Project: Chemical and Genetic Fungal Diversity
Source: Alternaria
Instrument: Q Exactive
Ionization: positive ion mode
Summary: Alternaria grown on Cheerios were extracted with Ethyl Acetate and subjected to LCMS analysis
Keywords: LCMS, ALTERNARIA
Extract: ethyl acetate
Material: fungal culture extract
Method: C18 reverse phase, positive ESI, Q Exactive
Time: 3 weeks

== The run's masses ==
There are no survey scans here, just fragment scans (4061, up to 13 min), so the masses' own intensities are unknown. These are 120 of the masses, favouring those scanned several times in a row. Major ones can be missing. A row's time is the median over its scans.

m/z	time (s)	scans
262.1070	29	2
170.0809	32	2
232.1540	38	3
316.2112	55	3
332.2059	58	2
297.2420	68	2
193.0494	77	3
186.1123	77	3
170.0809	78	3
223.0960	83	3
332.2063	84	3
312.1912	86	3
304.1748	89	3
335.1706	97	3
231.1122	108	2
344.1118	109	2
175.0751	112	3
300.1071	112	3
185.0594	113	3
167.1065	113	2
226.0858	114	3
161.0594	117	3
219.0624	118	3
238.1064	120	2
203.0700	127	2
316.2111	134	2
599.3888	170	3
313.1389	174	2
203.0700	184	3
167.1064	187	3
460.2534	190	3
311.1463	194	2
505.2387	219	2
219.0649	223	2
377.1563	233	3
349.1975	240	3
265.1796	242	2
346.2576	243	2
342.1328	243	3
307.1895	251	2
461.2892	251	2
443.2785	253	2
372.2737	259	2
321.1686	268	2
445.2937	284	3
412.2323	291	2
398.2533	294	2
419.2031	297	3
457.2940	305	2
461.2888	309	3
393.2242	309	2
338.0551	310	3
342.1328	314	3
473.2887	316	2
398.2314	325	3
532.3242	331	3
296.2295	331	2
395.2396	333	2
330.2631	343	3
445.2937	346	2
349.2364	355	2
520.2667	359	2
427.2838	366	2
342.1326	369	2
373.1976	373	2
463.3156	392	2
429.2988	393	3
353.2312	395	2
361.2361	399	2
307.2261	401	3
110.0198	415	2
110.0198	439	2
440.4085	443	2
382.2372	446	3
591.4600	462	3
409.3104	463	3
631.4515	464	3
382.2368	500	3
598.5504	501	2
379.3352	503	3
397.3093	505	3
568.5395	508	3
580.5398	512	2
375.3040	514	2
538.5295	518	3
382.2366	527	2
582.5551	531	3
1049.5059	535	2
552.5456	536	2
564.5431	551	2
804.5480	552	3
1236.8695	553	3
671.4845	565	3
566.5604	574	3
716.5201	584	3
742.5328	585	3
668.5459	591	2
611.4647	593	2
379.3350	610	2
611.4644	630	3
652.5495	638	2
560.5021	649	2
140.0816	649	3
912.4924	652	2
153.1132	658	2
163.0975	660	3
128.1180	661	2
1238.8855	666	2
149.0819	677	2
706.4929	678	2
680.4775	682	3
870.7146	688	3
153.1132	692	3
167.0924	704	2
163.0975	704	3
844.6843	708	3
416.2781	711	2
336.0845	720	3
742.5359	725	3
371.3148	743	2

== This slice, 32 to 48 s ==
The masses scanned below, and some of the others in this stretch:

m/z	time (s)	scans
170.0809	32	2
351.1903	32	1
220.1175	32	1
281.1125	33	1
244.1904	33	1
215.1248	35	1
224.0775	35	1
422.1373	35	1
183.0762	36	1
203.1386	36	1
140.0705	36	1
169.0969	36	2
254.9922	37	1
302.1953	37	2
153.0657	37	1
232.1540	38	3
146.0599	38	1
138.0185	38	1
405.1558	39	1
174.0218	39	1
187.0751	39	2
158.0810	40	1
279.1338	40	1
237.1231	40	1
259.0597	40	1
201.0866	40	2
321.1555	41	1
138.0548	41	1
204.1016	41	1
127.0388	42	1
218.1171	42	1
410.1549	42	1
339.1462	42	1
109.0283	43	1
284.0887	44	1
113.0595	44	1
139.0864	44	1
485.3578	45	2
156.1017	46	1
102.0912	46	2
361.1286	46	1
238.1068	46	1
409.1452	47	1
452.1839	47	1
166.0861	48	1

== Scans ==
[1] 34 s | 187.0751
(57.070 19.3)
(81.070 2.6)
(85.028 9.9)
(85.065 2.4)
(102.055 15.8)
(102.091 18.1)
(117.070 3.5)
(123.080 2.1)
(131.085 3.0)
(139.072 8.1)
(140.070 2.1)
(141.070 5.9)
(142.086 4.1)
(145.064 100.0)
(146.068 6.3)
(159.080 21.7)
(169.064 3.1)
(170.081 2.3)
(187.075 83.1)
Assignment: Best ion formula, uncertain: C12H11O2+. Estimated probability 0.81.
Peak formulas, by exact mass:
187.075 C12H11O2+ precursor
159.080 C11H11O+ (loss of CO)
145.064 C10H9O+ (loss of C2H2O)
141.070 C11H9+ (loss of CH2O2)
85.028 C4H5O2+ (loss of C8H6)

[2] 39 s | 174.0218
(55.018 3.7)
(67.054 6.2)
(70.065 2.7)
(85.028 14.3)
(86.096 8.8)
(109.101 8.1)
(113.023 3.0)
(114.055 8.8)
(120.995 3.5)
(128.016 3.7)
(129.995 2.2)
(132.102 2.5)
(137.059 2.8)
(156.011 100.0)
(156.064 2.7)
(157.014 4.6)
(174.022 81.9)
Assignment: The ion is C6H8NO3S+. Estimated probability 0.95.
Peak formulas, by exact mass:
174.022 C6H8NO3S+ precursor
156.011 C6H6NO2S+ (loss of H2O)
114.055 C5H8NO2+ (loss of COS)
85.028 C4H5O2+ (loss of C2H3NOS)
67.054 C5H7+ (loss of CHNO3S)

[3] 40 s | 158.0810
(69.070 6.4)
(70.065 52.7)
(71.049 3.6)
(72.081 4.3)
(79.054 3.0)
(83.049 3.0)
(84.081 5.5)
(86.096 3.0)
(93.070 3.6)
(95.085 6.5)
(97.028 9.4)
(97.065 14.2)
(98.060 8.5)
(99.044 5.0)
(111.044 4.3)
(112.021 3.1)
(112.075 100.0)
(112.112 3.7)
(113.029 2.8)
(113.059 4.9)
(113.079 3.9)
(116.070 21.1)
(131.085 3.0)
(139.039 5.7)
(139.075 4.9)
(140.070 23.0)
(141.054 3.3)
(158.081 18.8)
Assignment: The ion is C7H12NO3+. Estimated probability 1.00.
Peak formulas, by exact mass:
158.081 C7H12NO3+ precursor
140.070 C7H10NO2+ (loss of H2O)
116.070 C5H10NO2+ (loss of C2H2O)
113.059 C6H9O2+ (loss of CH3NO)
112.075 C6H10NO+ (loss of CH2O2)
111.044 C6H7O2+ (loss of CH5NO)
99.044 C5H7O2+ (loss of C2H5NO)
98.060 C5H8NO+ (loss of C2H4O2)
97.065 C6H9O+ (loss of CH3NO2)
97.028 C5H5O2+ (loss of C2H7NO)
84.081 C5H10N+ (loss of C2H2O3)
72.081 C4H10N+ (loss of C3H2O3)
70.065 C4H8N+ (loss of C3H4O3)
69.070 C5H9+ (loss of C2H3NO3)

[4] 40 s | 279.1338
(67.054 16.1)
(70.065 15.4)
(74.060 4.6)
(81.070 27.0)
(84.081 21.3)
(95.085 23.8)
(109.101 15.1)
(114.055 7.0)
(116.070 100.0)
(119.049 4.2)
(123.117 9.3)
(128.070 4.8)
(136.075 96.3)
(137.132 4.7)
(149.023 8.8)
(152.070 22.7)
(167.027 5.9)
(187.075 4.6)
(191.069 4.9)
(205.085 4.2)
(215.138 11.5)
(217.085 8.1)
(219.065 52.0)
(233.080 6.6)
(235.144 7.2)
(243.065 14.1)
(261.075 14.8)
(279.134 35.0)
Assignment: Likely tyrosyl-proline, NC(Cc1ccc(O)cc1)C(=O)N1CCCC1C(=O)O or a close isomer (C14H18N2O4, [M+H]+). Estimated probability 0.75.
Structure candidates for C14H18N2O4 [M+H]+, most likely first:
tyrosyl-proline, NC(Cc1ccc(O)cc1)C(=O)N1CCCC1C(=O)O, p=43%
none of these, p=57%
Peak formulas, by exact mass:
279.134 C14H19N2O4+ precursor
235.144 C13H19N2O2+ (loss of CO2)
233.080 C13H13O4+ (loss of CH6N2)
219.065 C12H11O4+ (loss of C2H8N2)
217.085 C13H13O3+ (loss of CH6N2O)
205.085 C12H13O3+ (loss of C2H6N2O)
191.069 C11H11O3+ (loss of C3H8N2O)
187.075 C12H11O2+ (loss of C2H8N2O2)
152.070 C8H10NO2+ (loss of C6H9NO2)
149.023 C8H5O3+ (loss of C6H14N2O)
137.132 C10H17+ (loss of C4H2N2O4)
136.075 C8H10NO+ (loss of C6H9NO3)
128.070 C6H10NO2+ (loss of C8H9NO2)
123.117 C9H15+ (loss of C5H4N2O4)
119.049 C8H7O+ (loss of C6H12N2O3)
116.070 C5H10NO2+ (loss of C9H9NO2)
114.055 C5H8NO2+ (loss of C9H11NO2)
109.101 C8H13+ (loss of C6H6N2O4)
95.085 C7H11+ (loss of C7H8N2O4)
84.081 C5H10N+ (loss of C9H9NO4)
81.070 C6H9+ (loss of C8H10N2O4)
74.060 C3H8NO+
70.065 C4H8N+
67.054 C5H7+

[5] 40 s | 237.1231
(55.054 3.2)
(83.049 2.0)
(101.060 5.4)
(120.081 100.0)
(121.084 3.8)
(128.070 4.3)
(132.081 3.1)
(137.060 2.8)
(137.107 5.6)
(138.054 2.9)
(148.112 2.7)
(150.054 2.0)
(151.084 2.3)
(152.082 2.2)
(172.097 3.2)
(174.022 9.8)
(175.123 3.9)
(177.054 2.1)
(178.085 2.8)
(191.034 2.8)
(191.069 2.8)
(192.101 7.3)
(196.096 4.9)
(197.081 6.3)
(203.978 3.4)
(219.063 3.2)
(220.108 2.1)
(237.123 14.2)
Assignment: Ion C12H17N2O3+, likely [M+H]+ of C12H16N2O3; structure open. Estimated probability 0.78.
Peak formulas, by exact mass:
237.123 C12H17N2O3+ precursor
196.096 C10H14NO3+ (loss of C2H3N)
192.101 C11H14NO2+ (loss of CH3NO)
137.107 C8H13N2+ (loss of C4H4O3)
128.070 C6H10NO2+ (loss of C6H7NO)
120.081 C8H10N+ (loss of C4H7NO3)
101.060 C5H9O2+ (loss of C7H8N2O)

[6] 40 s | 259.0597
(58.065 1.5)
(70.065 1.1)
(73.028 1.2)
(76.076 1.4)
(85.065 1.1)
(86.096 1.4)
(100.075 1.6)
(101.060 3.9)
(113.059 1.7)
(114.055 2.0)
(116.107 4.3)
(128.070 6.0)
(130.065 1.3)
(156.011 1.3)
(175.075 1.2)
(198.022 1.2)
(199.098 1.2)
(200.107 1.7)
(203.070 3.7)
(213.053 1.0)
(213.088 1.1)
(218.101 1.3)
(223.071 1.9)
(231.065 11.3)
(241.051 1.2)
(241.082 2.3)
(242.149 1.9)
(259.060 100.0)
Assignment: Losses from the precursor: CO to 231.065. Small ions: 128.070 C6H10NO2+, 114.055 C5H8NO2+, 101.060 C5H9O2+, 100.075 C5H10NO+, 85.065 C5H9O+, 76.076 C3H10NO+, 73.028 C3H5O2+, 70.065 C4H8N+, 58.065 C3H8N+. No formula scored well. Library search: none.

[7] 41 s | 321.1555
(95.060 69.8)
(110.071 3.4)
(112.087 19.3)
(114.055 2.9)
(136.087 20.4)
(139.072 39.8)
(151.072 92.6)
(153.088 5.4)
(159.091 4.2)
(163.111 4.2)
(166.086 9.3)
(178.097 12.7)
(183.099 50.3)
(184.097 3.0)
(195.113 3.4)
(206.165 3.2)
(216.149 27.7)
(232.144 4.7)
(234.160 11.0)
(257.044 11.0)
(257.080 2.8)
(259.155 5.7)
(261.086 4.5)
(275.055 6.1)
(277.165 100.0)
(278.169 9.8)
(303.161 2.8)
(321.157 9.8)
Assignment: Losses from the precursor: CO2 to 277.165. Small ions: 136.087 C7H10N3+, 112.087 C5H10N3+, 95.060 C5H7N2+. No formula scored well. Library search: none.

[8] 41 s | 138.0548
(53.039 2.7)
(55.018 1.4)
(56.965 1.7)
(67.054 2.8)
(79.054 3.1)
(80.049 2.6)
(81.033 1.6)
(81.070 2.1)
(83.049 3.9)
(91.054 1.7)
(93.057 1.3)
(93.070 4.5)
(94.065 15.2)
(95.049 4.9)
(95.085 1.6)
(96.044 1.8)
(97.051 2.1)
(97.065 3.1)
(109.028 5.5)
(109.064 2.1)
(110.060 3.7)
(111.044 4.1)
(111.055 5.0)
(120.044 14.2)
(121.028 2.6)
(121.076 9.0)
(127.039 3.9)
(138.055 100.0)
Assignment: The ion is C7H8NO2+. Estimated probability 1.00.
Peak formulas, by exact mass:
138.055 C7H8NO2+ precursor
121.028 C7H5O2+ (loss of NH3)
120.044 C7H6NO+ (loss of H2O)
111.044 C6H7O2+ (loss of HCN)
110.060 C6H8NO+ (loss of CO)
109.028 C6H5O2+ (loss of CH3N)
96.044 C5H6NO+ (loss of C2H2O)
95.049 C6H7O+ (loss of HNCO)
94.065 C6H8N+ (loss of CO2)
83.049 C5H7O+ (loss of C2HNO)
81.033 C5H5O+ (loss of C2H3NO)
80.049 C5H6N+ (loss of C2H2O2)
79.054 C6H7+ (loss of CHNO2)
67.054 C5H7+ (loss of C2HNO2)
55.018 C3H3O+ (loss of C4H5NO)
53.039 C4H5+ (loss of C3H3NO2)

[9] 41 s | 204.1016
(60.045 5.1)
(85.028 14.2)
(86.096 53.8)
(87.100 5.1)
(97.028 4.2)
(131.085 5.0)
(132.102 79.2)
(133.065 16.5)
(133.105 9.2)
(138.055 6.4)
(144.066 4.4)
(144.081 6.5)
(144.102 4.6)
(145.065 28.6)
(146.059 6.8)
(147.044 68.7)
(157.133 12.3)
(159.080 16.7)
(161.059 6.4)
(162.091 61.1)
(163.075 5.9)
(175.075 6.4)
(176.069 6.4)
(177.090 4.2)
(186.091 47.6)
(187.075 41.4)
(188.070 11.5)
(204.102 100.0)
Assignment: The ion is C12H14NO2+. Estimated probability 0.99.
Peak formulas, by exact mass:
204.102 C12H14NO2+ precursor
188.070 C11H10NO2+ (loss of CH4)
187.075 C12H11O2+ (loss of NH3)
186.091 C12H12NO+ (loss of H2O)
177.090 C11H13O2+ (loss of HCN)
176.069 C10H10NO2+ (loss of C2H4)
175.075 C11H11O2+ (loss of CH3N)
163.075 C10H11O2+ (loss of C2H3N)
162.091 C10H12NO+ (loss of C2H2O)
161.059 C10H9O2+ (loss of C2H5N)
159.080 C11H11O+ (loss of CH3NO)
147.044 C9H7O2+ (loss of C3H7N)
146.059 C9H8NO+ (loss of C3H6O)
145.065 C10H9O+ (loss of C2H5NO)
144.081 C10H10N+ (loss of C2H4O2)
138.055 C7H8NO2+ (loss of C5H6)
133.065 C9H9O+ (loss of C3H5NO)
131.085 C10H11+ (loss of C2H3NO2)
97.028 C5H5O2+ (loss of C7H9N)
85.028 C4H5O2+ (loss of C8H9N)
60.045 C2H6NO+ (loss of C10H8O)

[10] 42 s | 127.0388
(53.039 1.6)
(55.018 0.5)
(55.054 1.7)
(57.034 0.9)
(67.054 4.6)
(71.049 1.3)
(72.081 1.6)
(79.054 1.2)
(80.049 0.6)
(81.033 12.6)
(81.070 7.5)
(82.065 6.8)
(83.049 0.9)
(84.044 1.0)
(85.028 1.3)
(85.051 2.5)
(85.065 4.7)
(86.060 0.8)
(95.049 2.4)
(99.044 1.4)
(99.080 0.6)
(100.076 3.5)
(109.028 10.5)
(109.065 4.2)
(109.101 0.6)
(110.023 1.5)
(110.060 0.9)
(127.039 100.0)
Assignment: The ion is C6H7O3+. Estimated probability 1.00.
Peak formulas, by exact mass:
127.039 C6H7O3+ precursor
109.028 C6H5O2+ (loss of H2O)
99.044 C5H7O2+ (loss of CO)
85.028 C4H5O2+ (loss of C2H2O)
83.049 C5H7O+ (loss of CO2)
81.033 C5H5O+ (loss of CH2O2)
71.049 C4H7O+ (loss of C2O2)
57.034 C3H5O+ (loss of C3H2O2)
55.054 C4H7+ (loss of C2O3)
55.018 C3H3O+ (loss of C3H4O2)
53.039 C4H5+ (loss of C2H2O3)

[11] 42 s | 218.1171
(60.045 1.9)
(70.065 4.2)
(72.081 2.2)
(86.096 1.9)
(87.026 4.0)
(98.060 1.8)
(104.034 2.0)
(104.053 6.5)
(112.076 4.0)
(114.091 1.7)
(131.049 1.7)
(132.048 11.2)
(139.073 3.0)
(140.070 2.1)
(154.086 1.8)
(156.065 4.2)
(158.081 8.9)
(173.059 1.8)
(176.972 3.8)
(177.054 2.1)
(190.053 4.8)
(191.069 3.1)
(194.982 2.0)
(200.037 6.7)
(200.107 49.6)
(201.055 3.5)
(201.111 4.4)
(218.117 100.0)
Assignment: The ion is C13H16NO2+. Estimated probability 0.99.
Structure candidates for C13H15NO2 [M+H]+, most likely first:
Securinine, O=C1C=C2C=CC3CC2(O1)C1CCCCN31, p=26%
none of these, p=74%
Peak formulas, by exact mass:
218.117 C13H16NO2+ precursor
200.107 C13H14NO+ (loss of H2O)
140.070 C7H10NO2+ (loss of C6H6)
112.076 C6H10NO+ (loss of C7H6O)
72.081 C4H10N+ (loss of C9H6O2)
70.065 C4H8N+ (loss of C9H8O2)

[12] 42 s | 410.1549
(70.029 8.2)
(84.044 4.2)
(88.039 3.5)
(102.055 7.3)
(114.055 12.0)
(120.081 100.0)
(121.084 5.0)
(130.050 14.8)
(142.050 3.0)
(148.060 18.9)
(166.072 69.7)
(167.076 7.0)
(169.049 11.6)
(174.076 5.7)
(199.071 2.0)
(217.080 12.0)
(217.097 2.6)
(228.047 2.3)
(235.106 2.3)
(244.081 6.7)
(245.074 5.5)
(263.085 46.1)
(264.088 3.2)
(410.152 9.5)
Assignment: [M+H]+ of C18H23N3O8; a weak lead is Phe-Asp-Glu, NC(Cc1ccccc1)C(=O)NC(CC(=O)O)C(=O)NC(CCC(=O)O)C(=O)O or something close to it. Estimated probability 0.64.
Peak formulas, by exact mass:
410.152 C18H24N3O8+ precursor
244.081 C10H14NO6+ (loss of C8H10N2O2)
174.076 C7H12NO4+
169.049 C8H9O4+
148.060 C5H10NO4+
130.050 C5H8NO3+
120.081 C8H10N+
114.055 C5H8NO2+
102.055 C4H8NO2+
84.044 C4H6NO+
70.029 C3H4NO+

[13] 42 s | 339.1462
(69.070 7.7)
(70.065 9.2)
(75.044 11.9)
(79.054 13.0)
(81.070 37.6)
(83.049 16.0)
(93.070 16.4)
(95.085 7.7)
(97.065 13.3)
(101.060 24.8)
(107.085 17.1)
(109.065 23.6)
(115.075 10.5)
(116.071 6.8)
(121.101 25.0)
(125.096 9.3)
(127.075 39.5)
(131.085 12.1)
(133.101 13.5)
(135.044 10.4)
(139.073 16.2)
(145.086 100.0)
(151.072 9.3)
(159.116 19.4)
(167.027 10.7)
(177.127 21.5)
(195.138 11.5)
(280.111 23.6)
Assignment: Small ions: 159.116 C12H15+, 145.086 C7H13O3+, 133.101 C10H13+, 131.085 C10H11+, 127.075 C7H11O2+, 125.096 C8H13O+, 116.071 C5H10NO2+, 115.075 C6H11O2+, 109.065 C7H9O+, 107.085 C8H11+, 101.060 C5H9O2+, 97.065 C6H9O+, 95.085 C7H11+, 93.070 C7H9+, 83.049 C5H7O+, 81.070 C6H9+, 79.054 C6H7+, 75.044 C3H7O2+, 70.065 C4H8N+, 69.070 C5H9+. Candidate ion formulas, none certain: C14H27O7S+, score 0.17. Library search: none.

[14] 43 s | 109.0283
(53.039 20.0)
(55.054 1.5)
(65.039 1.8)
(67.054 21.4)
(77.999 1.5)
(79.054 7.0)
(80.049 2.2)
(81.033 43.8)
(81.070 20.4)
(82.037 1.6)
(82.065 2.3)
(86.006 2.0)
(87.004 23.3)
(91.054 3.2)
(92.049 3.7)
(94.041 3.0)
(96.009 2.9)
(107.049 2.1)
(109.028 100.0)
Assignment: [M+H-H2O]+ of C6H6O3; a weak lead is 5-Hydroxymethyl-2-furancarboxaldehyde, O=Cc1ccc(CO)o1 or something close to it.

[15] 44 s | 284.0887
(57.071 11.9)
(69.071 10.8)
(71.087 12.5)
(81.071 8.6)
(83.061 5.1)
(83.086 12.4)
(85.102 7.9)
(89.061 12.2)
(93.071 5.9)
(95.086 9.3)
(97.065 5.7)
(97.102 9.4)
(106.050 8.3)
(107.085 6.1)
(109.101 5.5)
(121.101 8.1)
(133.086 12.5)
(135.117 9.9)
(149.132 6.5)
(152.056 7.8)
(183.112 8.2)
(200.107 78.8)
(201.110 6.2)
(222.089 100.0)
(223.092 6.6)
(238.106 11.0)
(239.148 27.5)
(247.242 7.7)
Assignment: Best ion formula, uncertain: C14H15NNaO4+. This ion alone may not settle the call. Estimated probability 0.80.
Peak formulas, by exact mass:
222.089 C13H13NNaO+ (loss of CH2O3)
200.107 C13H14NO+ (loss of CHNaO3)
109.101 C8H13+ (loss of C6H2NNaO4)
107.085 C8H11+ (loss of C6H4NNaO4)
106.050 C3H8NO3+ (loss of C11H7NaO)
97.065 C6H9O+ (loss of C8H6NNaO3)

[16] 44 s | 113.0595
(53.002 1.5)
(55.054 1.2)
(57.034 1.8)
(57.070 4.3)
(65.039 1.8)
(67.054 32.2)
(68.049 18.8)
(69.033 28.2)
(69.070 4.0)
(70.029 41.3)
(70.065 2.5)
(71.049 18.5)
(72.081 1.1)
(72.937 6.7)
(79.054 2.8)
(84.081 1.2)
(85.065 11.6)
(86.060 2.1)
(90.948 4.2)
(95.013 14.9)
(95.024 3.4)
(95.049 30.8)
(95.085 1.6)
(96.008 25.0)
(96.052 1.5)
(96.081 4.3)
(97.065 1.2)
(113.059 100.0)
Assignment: The ion is C6H9O2+. Estimated probability 1.00.
Structure candidates for C6H10O3 [M+H-H2O]+, most likely first:
(Hydroxyethyl)methacrylate, C=C(C)C(=O)OCCO, p=14%
none of these, p=86%
Peak formulas, by exact mass:
113.059 C6H9O2+ precursor
95.049 C6H7O+ (loss of H2O)
85.065 C5H9O+ (loss of CO)
71.049 C4H7O+ (loss of C2H2O)
69.070 C5H9+ (loss of CO2)
69.033 C4H5O+ (loss of C2H4O)
67.054 C5H7+ (loss of CH2O2)
65.039 C5H5+ (loss of CH4O2)
57.070 C4H9+ (loss of C2O2)
57.034 C3H5O+ (loss of C3H4O)

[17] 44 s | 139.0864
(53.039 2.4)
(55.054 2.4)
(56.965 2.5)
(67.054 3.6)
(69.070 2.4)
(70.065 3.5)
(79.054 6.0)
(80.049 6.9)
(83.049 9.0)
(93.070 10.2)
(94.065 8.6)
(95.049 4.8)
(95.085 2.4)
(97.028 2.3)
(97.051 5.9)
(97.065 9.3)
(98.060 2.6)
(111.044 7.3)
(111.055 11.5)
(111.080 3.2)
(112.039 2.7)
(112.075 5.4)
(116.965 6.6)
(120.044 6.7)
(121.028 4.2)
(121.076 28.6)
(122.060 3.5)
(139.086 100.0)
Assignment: The ion is C7H11N2O+. Estimated probability 0.93.
Peak formulas, by exact mass:
139.086 C7H11N2O+ precursor
122.060 C7H8NO+ (loss of NH3)
121.076 C7H9N2+ (loss of H2O)
112.075 C6H10NO+ (loss of HCN)
111.055 C5H7N2O+ (loss of C2H4)
98.060 C5H8NO+ (loss of C2H3N)
97.065 C6H9O+ (loss of CH2N2)
95.049 C6H7O+ (loss of CH4N2)
94.065 C6H8N+ (loss of CH3NO)
83.049 C5H7O+ (loss of C2H4N2)
80.049 C5H6N+ (loss of C2H5NO)
79.054 C6H7+ (loss of CH4N2O)
70.065 C4H8N+ (loss of C3H3NO)
69.070 C5H9+ (loss of C2H2N2O)
67.054 C5H7+ (loss of C2H4N2O)
55.054 C4H7+ (loss of C3H4N2O)
53.039 C4H5+ (loss of C3H6N2O)

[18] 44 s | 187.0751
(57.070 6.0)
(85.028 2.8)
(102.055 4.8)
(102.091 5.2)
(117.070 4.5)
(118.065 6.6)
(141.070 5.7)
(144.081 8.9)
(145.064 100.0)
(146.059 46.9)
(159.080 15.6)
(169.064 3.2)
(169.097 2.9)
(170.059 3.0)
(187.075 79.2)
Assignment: The ion is C12H11O2+. Estimated probability 1.00.
Peak formulas, by exact mass:
187.075 C12H11O2+ precursor
159.080 C11H11O+ (loss of CO)
145.064 C10H9O+ (loss of C2H2O)
141.070 C11H9+ (loss of CH2O2)
117.070 C9H9+ (loss of C3H2O2)

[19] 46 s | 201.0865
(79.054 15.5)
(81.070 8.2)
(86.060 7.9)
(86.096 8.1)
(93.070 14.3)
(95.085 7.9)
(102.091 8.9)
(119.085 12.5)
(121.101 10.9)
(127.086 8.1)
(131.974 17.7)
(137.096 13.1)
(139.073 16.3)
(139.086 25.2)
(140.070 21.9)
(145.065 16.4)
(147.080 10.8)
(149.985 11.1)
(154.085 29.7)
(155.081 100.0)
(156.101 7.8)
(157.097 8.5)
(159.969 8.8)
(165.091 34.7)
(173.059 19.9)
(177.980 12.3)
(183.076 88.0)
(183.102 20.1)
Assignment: Ion C8H13N2O4+, likely [M+H]+ of C8H12N2O4; structure open. Estimated probability 0.74.
Peak formulas, by exact mass:
183.076 C8H11N2O3+ (loss of H2O)
157.097 C7H13N2O2+ (loss of CO2)
155.081 C7H11N2O2+ (loss of CH2O2)
140.070 C7H10NO2+ (loss of CH3NO2)
139.086 C7H11N2O+ (loss of CH2O3)
127.086 C6H11N2O+ (loss of C2H2O3)
102.091 C5H12NO+ (loss of C3HNO3)
95.085 C7H11+ (loss of CH2N2O4)
93.070 C7H9+ (loss of CH4N2O4)
86.096 C5H12N+ (loss of C3HNO4)
86.060 C4H8NO+ (loss of C4H5NO3)
81.070 C6H9+ (loss of C2H4N2O4)
79.054 C6H7+ (loss of C2H6N2O4)

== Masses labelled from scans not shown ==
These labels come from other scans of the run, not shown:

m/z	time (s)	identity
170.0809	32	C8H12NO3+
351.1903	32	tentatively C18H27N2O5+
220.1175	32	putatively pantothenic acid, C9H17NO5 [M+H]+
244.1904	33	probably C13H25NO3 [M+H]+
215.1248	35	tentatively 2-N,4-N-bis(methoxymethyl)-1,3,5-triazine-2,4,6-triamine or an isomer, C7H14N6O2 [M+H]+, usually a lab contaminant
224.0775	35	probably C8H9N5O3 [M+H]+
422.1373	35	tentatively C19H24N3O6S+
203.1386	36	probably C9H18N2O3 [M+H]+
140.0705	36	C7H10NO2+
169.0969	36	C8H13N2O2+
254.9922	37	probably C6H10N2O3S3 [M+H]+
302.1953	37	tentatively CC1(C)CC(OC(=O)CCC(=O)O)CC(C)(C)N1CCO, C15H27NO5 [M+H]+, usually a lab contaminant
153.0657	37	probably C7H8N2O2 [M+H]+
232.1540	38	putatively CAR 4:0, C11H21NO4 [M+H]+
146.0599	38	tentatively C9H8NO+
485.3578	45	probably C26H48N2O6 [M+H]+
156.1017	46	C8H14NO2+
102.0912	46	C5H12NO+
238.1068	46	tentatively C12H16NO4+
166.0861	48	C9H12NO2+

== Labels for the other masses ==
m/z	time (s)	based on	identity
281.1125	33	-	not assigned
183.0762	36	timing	probably [M+H-H2O]+ of the molecule that gives 201.0866 (C8H12N2O4)
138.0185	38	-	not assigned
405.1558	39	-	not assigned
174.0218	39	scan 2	C6H8NO3S+
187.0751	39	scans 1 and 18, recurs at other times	tentatively C12H11O2+ (perhaps background, or a peak's tail)
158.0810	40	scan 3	C7H12NO3+
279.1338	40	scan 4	likely tyrosyl-proline or an isomer, C14H18N2O4 [M+H]+
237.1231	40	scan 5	probably C12H16N2O3 [M+H]+
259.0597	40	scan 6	not assigned
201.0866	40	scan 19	probably C8H12N2O4 [M+H]+
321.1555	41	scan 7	not assigned
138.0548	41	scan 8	C7H8NO2+
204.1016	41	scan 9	C12H14NO2+
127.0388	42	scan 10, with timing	probably [M+H]+ of the molecule that gives 109.0283 (tentatively 5-Hydroxymethyl-2-furancarboxaldehyde or an isomer)
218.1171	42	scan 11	C13H16NO2+
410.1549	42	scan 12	tentatively Phe-Asp-Glu or an isomer, C18H23N3O8 [M+H]+
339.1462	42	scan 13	not assigned
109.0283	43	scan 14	tentatively 5-Hydroxymethyl-2-furancarboxaldehyde or an isomer, C6H6O3 [M+H-H2O]+
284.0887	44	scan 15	tentatively C14H15NNaO4+
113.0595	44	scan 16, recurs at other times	C6H9O2+ (perhaps background, or a peak's tail)
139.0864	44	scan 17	C7H11N2O+
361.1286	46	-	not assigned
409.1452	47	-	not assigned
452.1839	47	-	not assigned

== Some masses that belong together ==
- At 40 s, 2 masses probably come from one molecule, C8H12N2O4: 201.0866 [M+H]+ and 183.0762 [M+H-H2O]+.
- At 43 s, 2 masses probably come from one molecule, tentatively 5-Hydroxymethyl-2-furancarboxaldehyde or an isomer (C6H6O3): 109.0283 [M+H-H2O]+ and 127.0388 [M+H]+.